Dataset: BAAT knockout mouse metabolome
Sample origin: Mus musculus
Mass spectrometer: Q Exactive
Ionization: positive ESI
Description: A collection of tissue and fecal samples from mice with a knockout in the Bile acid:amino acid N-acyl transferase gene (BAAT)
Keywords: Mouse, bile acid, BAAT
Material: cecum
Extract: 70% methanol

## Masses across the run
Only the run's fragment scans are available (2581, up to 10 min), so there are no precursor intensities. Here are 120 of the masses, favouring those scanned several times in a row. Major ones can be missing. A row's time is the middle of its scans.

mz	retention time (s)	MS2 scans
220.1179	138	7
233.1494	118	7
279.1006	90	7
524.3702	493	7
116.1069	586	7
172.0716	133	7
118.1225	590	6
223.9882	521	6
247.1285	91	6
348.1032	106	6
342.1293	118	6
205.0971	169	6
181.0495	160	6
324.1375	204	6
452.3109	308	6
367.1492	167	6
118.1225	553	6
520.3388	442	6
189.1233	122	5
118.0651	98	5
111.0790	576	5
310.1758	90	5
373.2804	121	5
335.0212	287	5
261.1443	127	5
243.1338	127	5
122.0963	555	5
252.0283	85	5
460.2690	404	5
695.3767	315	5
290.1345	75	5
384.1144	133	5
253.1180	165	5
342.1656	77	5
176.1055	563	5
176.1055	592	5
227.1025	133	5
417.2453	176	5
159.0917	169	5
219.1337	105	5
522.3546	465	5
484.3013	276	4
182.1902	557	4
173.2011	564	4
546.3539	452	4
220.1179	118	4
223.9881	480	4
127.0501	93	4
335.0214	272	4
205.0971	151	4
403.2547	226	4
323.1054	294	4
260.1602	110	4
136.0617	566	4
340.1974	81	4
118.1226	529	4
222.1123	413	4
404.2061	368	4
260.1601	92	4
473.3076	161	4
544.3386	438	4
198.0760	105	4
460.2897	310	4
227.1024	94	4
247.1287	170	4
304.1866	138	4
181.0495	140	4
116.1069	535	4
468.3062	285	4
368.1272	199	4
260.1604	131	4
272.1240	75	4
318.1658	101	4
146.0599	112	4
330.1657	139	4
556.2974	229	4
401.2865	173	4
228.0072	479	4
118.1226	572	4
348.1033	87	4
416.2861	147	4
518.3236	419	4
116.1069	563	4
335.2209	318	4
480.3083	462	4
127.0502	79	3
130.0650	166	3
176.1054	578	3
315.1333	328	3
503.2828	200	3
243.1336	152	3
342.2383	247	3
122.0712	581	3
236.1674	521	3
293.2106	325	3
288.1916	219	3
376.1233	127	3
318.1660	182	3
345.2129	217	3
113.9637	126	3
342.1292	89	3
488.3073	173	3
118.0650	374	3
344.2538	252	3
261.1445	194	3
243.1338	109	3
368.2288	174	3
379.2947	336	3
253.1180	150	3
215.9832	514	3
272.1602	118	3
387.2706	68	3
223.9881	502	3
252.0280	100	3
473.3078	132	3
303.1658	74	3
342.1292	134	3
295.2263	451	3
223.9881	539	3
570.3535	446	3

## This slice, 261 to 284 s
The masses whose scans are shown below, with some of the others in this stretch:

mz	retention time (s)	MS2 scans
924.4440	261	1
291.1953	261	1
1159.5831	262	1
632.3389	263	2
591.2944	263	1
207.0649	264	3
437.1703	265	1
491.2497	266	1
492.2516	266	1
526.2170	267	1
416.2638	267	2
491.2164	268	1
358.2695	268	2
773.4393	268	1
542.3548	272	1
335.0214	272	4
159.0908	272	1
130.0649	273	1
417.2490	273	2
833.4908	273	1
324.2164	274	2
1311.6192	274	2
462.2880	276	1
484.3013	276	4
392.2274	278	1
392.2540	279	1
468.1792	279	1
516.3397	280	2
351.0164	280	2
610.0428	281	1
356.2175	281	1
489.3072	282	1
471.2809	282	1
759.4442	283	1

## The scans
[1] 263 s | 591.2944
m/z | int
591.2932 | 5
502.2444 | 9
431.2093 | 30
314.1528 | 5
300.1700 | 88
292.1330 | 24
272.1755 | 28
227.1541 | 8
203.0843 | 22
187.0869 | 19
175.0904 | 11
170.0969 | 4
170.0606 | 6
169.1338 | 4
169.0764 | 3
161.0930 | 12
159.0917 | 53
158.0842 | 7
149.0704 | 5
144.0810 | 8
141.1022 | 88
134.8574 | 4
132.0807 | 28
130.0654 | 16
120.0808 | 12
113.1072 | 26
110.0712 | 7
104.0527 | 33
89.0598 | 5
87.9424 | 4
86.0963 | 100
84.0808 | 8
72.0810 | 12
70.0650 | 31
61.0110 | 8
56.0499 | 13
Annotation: Best ion formula, uncertain: C28H43N6O6S+.
Candidates for C28H42N6O6S [M+H]+, with the chance of each:
0.09 CSCCC(NC(=O)C(Cc1c[nH]c2ccccc12)NC(=O)C(N)CC(C)C)C(=O)NC(C)C(=O)NC(C)C(=O)O (in silico)
0.06 CSCCC(NC(=O)C(C)N)C(=O)NC(CC(C)C)C(=O)NC(Cc1c[nH]c2ccccc12)C(=O)NC(C)C(=O)O
0.85 not listed
Peak formulas, by exact mass:
m/z 591.2932 C28H43N6O6S+ (precursor)
m/z 431.2093 C22H31N4O3S+ loss of C6H12N2O3
m/z 272.1755 C16H22N3O+
m/z 227.1541 C15H19N2+
m/z 203.0843 C8H15N2O2S+
m/z 187.0869 C11H11N2O+
m/z 175.0904 C7H15N2OS+
m/z 170.0969 C12H12N+
m/z 170.0606 C11H8NO+
m/z 159.0917 C10H11N2+
m/z 149.0704 C8H9N2O+
m/z 144.0810 C10H10N+
m/z 141.1022 C7H13N2O+
m/z 132.0807 C9H10N+
m/z 130.0654 C9H8N+
m/z 120.0808 C8H10N+
m/z 113.1072 C6H13N2+
m/z 110.0712 C5H8N3+
m/z 104.0527 C4H10NS+
m/z 86.0963 C5H12N+
m/z 84.0808 C5H10N+
m/z 72.0810 C4H10N+
m/z 70.0650 C4H8N+
m/z 61.0110 C2H5S+
m/z 56.0499 C3H6N+

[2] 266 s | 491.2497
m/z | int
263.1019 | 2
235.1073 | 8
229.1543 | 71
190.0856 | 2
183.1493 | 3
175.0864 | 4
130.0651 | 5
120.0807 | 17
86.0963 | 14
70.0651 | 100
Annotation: Ion formula C24H35N4O7+; adduct and structure open. This scan alone may not settle the call.
Peak formulas, by exact mass:
m/z 235.1073 C12H15N2O3+
m/z 229.1543 C11H21N2O3+
m/z 130.0651 C9H8N+
m/z 120.0807 C8H10N+
m/z 86.0963 C5H12N+
m/z 70.0651 C4H8N+

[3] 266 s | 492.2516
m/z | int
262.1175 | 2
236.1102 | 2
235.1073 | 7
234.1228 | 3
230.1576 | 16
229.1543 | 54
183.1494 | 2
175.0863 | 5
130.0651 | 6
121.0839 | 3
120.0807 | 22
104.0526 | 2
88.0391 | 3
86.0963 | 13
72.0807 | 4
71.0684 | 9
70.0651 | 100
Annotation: Best ion formula, uncertain: C24H35N4O7+. The selected precursor is its M+1 isotope peak.

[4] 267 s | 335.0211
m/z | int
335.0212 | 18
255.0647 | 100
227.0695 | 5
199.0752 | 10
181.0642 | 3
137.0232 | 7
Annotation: Ion formula C15H11O7S+; adduct and structure open.
Peak formulas, by exact mass:
m/z 335.0212 C15H11O7S+ (precursor)
m/z 255.0647 C15H11O4+ loss of SO3
m/z 227.0695 C14H11O3+ loss of CO4S
m/z 199.0752 C13H11O2+ loss of C2O5S
m/z 137.0232 C7H5O3+ loss of C8H6O4S

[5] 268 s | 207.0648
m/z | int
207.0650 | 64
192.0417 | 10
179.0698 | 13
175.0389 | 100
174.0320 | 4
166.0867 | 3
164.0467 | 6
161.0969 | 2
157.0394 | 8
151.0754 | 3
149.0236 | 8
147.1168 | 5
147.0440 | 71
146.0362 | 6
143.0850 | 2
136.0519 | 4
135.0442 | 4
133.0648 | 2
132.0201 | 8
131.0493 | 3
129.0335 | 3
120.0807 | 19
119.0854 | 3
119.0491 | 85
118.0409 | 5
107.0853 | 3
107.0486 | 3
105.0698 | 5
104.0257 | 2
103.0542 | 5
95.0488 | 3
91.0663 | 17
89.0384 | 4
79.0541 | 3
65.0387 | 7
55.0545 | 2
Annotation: The ion is best explained as C11H11O4+.
Peak formulas, by exact mass:
m/z 207.0650 C11H11O4+ (precursor)
m/z 179.0698 C10H11O3+ loss of CO
m/z 175.0389 C10H7O3+ loss of CH4O
m/z 149.0236 C8H5O3+ loss of C3H6O
m/z 147.0440 C9H7O2+ loss of C2H4O2
m/z 135.0442 C8H7O2+ loss of C3H4O2
m/z 119.0491 C8H7O+ loss of C3H4O3
m/z 105.0698 C8H9+ loss of C3H2O4
m/z 103.0542 C8H7+ loss of C3H4O4
m/z 65.0387 C5H5+ loss of C6H6O4

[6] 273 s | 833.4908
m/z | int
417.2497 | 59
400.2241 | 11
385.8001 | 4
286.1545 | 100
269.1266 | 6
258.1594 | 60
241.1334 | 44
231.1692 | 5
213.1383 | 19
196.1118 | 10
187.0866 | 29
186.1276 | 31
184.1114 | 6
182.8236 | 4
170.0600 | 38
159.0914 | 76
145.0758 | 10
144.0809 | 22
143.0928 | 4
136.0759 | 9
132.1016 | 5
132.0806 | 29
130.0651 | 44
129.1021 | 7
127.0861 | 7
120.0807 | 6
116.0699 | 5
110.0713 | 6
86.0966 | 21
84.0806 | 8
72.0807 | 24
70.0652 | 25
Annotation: Best ion formula, uncertain: C44H65N8O8+.
Peak formulas, by exact mass:
m/z 286.1545 C16H20N3O2+
m/z 258.1594 C15H20N3O+
m/z 241.1334 C15H17N2O+
m/z 231.1692 C11H23N2O3+
m/z 213.1383 C14H17N2+
m/z 196.1118 C14H14N+
m/z 187.0866 C11H11N2O+
m/z 186.1276 C13H16N+
m/z 184.1114 C13H14N+
m/z 170.0600 C11H8NO+
m/z 159.0914 C10H11N2+
m/z 145.0758 C9H9N2+
m/z 144.0809 C10H10N+
m/z 143.0928 C5H11N4O+
m/z 136.0759 C8H10NO+
m/z 132.1016 C6H14NO2+
m/z 132.0806 C9H10N+
m/z 130.0651 C9H8N+
m/z 129.1021 C6H13N2O+
m/z 127.0861 C6H11N2O+
m/z 120.0807 C8H10N+
m/z 116.0699 C5H10NO2+
m/z 110.0713 C5H8N3+
m/z 86.0966 C5H12N+
m/z 84.0806 C5H10N+
m/z 72.0807 C4H10N+
m/z 70.0652 C4H8N+

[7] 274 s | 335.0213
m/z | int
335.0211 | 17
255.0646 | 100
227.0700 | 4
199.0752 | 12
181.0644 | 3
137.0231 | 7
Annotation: Ion formula C15H11O7S+; adduct and structure open. Class: Isoflavonoids.
Peak formulas, by exact mass:
m/z 335.0211 C15H11O7S+ (precursor)
m/z 255.0646 C15H11O4+ loss of SO3
m/z 227.0700 C14H11O3+ loss of CO4S
m/z 199.0752 C13H11O2+ loss of C2O5S
m/z 137.0231 C7H5O3+ loss of C8H6O4S

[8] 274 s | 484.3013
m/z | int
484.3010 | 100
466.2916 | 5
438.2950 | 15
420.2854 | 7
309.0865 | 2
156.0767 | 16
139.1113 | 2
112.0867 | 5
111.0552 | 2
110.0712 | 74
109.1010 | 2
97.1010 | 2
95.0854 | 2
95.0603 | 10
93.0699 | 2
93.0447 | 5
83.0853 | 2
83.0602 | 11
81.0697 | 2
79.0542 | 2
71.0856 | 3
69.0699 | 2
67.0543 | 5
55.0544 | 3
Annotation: Level 3: related to the [M+H]+ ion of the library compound, CCCCCCCCCCCC(=O)NC(Cc1c[nH]cn1)C(=O)O, with +C6H10O4 (+146.0579 Da). Formula C24H41N3O7, [M+H]+. The link is tentative.
Peak formulas, by exact mass:
m/z 484.3010 C24H42N3O7+ (precursor)
m/z 466.2916 C24H40N3O6+ loss of H2O
m/z 438.2950 C23H40N3O5+ loss of CH2O2
m/z 156.0767 C6H10N3O2+
m/z 112.0867 C5H10N3+
m/z 110.0712 C5H8N3+
m/z 109.1010 C8H13+
m/z 95.0854 C7H11+
m/z 95.0603 C5H7N2+
m/z 93.0447 C5H5N2+
m/z 83.0602 C4H7N2+
m/z 81.0697 C6H9+
m/z 71.0856 C5H11+
m/z 67.0543 C5H7+

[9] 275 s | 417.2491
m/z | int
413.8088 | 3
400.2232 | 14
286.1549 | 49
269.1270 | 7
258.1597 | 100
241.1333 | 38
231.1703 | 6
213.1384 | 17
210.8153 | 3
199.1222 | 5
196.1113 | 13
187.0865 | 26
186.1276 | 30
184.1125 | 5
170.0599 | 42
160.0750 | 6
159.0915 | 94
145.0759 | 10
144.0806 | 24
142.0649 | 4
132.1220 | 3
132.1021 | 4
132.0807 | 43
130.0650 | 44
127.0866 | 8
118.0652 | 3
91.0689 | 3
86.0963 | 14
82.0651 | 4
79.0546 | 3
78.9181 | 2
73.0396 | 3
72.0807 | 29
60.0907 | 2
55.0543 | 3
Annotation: Ion formula C22H33N4O4+; adduct and structure open.
Peak formulas, by exact mass:
m/z 400.2232 C22H30N3O4+ loss of NH3
m/z 286.1549 C16H20N3O2+ loss of C6H13NO2
m/z 258.1597 C15H20N3O+ loss of C7H13NO3
m/z 241.1333 C15H17N2O+ loss of C7H16N2O3
m/z 231.1703 C11H23N2O3+ loss of C11H10N2O
m/z 213.1384 C14H17N2+
m/z 199.1222 C13H15N2+
m/z 196.1113 C14H14N+
m/z 187.0865 C11H11N2O+
m/z 186.1276 C13H16N+
m/z 184.1125 C13H14N+
m/z 170.0599 C11H8NO+
m/z 160.0750 C10H10NO+
m/z 159.0915 C10H11N2+
m/z 145.0759 C9H9N2+
m/z 144.0806 C10H10N+
m/z 142.0649 C10H8N+
m/z 132.0807 C9H10N+
m/z 130.0650 C9H8N+
m/z 127.0866 C6H11N2O+
m/z 86.0963 C5H12N+
m/z 72.0807 C4H10N+

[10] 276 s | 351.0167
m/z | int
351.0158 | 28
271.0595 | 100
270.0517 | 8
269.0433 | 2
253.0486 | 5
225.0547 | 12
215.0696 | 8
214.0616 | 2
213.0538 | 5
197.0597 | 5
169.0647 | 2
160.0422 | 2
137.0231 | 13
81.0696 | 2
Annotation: Ion C15H11O8S+, likely [M+H]+ of C15H10O8S; structure open.
Peak formulas, by exact mass:
m/z 351.0158 C15H11O8S+ (precursor)
m/z 271.0595 C15H11O5+ loss of SO3
m/z 253.0486 C15H9O4+ loss of H2O4S
m/z 225.0547 C14H9O3+ loss of CH2O5S
m/z 215.0696 C13H11O3+ loss of C2O5S
m/z 213.0538 C13H9O3+ loss of C2H2O5S
m/z 197.0597 C13H9O2+ loss of C2H2O6S
m/z 137.0231 C7H5O3+

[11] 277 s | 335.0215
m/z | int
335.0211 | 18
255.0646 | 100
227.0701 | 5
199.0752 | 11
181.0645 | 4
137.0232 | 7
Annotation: Ion formula C15H11O7S+; adduct and structure open.
Peak formulas, by exact mass:
m/z 335.0211 C15H11O7S+ (precursor)
m/z 255.0646 C15H11O4+ loss of SO3
m/z 227.0701 C14H11O3+ loss of CO4S
m/z 199.0752 C13H11O2+ loss of C2O5S
m/z 137.0232 C7H5O3+ loss of C8H6O4S

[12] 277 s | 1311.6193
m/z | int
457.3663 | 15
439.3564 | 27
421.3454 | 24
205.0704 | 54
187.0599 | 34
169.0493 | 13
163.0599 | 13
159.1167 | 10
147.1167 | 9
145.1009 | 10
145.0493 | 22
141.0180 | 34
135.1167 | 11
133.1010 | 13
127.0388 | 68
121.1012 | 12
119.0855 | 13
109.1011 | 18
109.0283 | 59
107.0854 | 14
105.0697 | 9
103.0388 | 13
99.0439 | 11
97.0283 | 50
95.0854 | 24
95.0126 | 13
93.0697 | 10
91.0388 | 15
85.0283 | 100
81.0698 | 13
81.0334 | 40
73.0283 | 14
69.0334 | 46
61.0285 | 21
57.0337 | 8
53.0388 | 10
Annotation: Ion formula C61H99O30+; adduct and structure open.
Peak formulas, by exact mass:
m/z 457.3663 C30H49O3+
m/z 439.3564 C30H47O2+
m/z 421.3454 C30H45O+
m/z 205.0704 C8H13O6+
m/z 187.0599 C8H11O5+
m/z 169.0493 C8H9O4+
m/z 163.0599 C6H11O5+
m/z 159.1167 C12H15+
m/z 147.1167 C11H15+
m/z 145.1009 C11H13+
m/z 145.0493 C6H9O4+
m/z 141.0180 C6H5O4+
m/z 135.1167 C10H15+
m/z 133.1010 C10H13+
m/z 127.0388 C6H7O3+
m/z 121.1012 C9H13+
m/z 119.0855 C9H11+
m/z 109.1011 C8H13+
m/z 109.0283 C6H5O2+
m/z 107.0854 C8H11+
m/z 105.0697 C8H9+
m/z 103.0388 C4H7O3+
m/z 99.0439 C5H7O2+
m/z 97.0283 C5H5O2+
m/z 95.0854 C7H11+
m/z 95.0126 C5H3O2+
m/z 93.0697 C7H9+
m/z 91.0388 C3H7O3+
m/z 85.0283 C4H5O2+
m/z 81.0698 C6H9+
m/z 81.0334 C5H5O+
m/z 73.0283 C3H5O2+
m/z 69.0334 C4H5O+
m/z 61.0285 C2H5O2+
m/z 57.0337 C3H5O+
m/z 53.0388 C4H5+

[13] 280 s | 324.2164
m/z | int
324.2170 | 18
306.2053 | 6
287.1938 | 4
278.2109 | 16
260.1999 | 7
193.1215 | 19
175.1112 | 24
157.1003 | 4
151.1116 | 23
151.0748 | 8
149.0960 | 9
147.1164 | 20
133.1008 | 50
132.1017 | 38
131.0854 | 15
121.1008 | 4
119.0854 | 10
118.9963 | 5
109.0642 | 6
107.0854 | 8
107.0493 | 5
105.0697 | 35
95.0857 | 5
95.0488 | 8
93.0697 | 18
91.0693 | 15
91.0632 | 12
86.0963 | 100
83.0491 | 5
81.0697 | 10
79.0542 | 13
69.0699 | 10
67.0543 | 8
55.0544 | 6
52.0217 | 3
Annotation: [M+H]+ of C18H29NO4: JA-L-Ile, CCC=CCC1C(=O)CCC1CC(=O)NC(C(=O)O)C(C)CC, or an isomer much like it. Class: Carboxylic acids and derivatives.
Peak formulas, by exact mass:
m/z 324.2170 C18H30NO4+ (precursor)
m/z 306.2053 C18H28NO3+ loss of H2O
m/z 278.2109 C17H28NO2+ loss of CH2O2
m/z 260.1999 C17H26NO+ loss of CH2O2 + H2O
m/z 193.1215 C12H17O2+ loss of C6H13NO2
m/z 175.1112 C12H15O+ loss of C6H15NO3
m/z 157.1003 C12H13+
m/z 151.1116 C10H15O+ loss of C8H15NO3
m/z 151.0748 C9H11O2+ loss of C9H19NO2
m/z 149.0960 C10H13O+ loss of C8H17NO3
m/z 147.1164 C11H15+ loss of C7H15NO4
m/z 133.1008 C10H13+ loss of C8H17NO4
m/z 132.1017 C6H14NO2+ loss of C12H16O2
m/z 131.0854 C10H11+ loss of C8H19NO4
m/z 121.1008 C9H13+
m/z 119.0854 C9H11+
m/z 109.0642 C7H9O+
m/z 107.0854 C8H11+
m/z 107.0493 C7H7O+
m/z 105.0697 C8H9+
m/z 95.0857 C7H11+
m/z 95.0488 C6H7O+
m/z 93.0697 C7H9+
m/z 86.0963 C5H12N+
m/z 83.0491 C5H7O+
m/z 81.0697 C6H9+
m/z 79.0542 C6H7+
m/z 69.0699 C5H9+
m/z 67.0543 C5H7+
m/z 55.0544 C4H7+

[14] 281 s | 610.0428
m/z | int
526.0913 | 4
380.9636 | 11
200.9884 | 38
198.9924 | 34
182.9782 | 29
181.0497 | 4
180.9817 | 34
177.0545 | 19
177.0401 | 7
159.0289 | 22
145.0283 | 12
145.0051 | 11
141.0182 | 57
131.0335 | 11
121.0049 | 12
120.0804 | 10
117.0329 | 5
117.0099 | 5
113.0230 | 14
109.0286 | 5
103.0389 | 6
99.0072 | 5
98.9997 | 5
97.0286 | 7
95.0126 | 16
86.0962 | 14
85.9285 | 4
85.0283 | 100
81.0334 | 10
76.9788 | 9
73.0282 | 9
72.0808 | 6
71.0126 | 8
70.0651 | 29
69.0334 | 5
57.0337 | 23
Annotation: Fragments with one fitting formula: 159.0289 C6H7O5+, 141.0182 C6H5O4+, 120.0804 C8H10N+, 113.0230 C5H5O3+, 109.0286 C6H5O2+, 103.0389 C4H7O3+, 97.0286 C5H5O2+, 95.0126 C5H3O2+, 86.0962 C5H12N+, 85.0283 C4H5O2+, 81.0334 C5H5O+, 73.0282 C3H5O2+, 72.0808 C4H10N+, 71.0126 C3H3O2+, 70.0651 C4H8N+, 69.0334 C4H5O+, 57.0337 C3H5O+.

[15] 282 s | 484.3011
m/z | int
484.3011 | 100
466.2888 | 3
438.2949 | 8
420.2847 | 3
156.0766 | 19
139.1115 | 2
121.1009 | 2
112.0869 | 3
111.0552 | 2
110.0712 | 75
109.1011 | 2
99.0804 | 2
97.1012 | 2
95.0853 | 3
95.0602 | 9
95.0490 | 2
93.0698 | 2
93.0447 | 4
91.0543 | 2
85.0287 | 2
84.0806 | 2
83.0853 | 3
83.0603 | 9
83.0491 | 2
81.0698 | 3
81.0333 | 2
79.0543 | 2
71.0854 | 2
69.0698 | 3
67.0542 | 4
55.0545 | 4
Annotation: Level 3: related to the [M+H]+ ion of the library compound, CCCCCCCCCCCC(=O)NC(Cc1c[nH]cn1)C(=O)O, with +C6H10O4 (+146.0579 Da). So [M+H]+ of C24H41N3O7. The link is tentative.
Peak formulas, by exact mass:
m/z 484.3011 C24H42N3O7+ (precursor)
m/z 438.2949 C23H40N3O5+ loss of CH2O2
m/z 156.0766 C6H10N3O2+
m/z 112.0869 C5H10N3+
m/z 110.0712 C5H8N3+
m/z 109.1011 C8H13+
m/z 95.0853 C7H11+
m/z 95.0602 C5H7N2+
m/z 93.0447 C5H5N2+
m/z 83.0603 C4H7N2+
m/z 81.0698 C6H9+
m/z 71.0854 C5H11+
m/z 67.0542 C5H7+

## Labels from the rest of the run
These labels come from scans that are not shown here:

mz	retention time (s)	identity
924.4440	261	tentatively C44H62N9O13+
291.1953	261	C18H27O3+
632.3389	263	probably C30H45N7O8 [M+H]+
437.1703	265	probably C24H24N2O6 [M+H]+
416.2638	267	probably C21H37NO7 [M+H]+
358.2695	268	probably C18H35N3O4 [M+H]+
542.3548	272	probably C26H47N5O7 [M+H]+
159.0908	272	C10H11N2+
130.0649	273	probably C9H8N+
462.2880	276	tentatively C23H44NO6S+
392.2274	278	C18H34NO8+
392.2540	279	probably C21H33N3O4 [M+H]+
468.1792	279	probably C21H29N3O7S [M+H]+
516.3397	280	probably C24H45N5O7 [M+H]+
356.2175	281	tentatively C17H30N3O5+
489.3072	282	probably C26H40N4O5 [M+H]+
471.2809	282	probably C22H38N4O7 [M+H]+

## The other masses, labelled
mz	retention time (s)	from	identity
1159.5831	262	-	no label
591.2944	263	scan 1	tentatively C28H43N6O6S+
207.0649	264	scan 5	C11H11O4+
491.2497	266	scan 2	probably C24H35N4O7+
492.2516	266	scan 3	perhaps an isotope peak of C24H35N4O7+
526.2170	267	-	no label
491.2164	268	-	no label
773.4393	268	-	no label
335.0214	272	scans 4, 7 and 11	C15H11O7S+
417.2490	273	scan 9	C22H33N4O4+
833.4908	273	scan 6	tentatively C44H65N8O8+
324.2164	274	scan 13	JA-L-Ile or an isomer, C18H29NO4 [M+H]+
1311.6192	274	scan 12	C61H99O30+
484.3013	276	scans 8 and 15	probably C24H41N3O7 [M+H]+
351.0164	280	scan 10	probably C15H10O8S [M+H]+
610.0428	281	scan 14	no label
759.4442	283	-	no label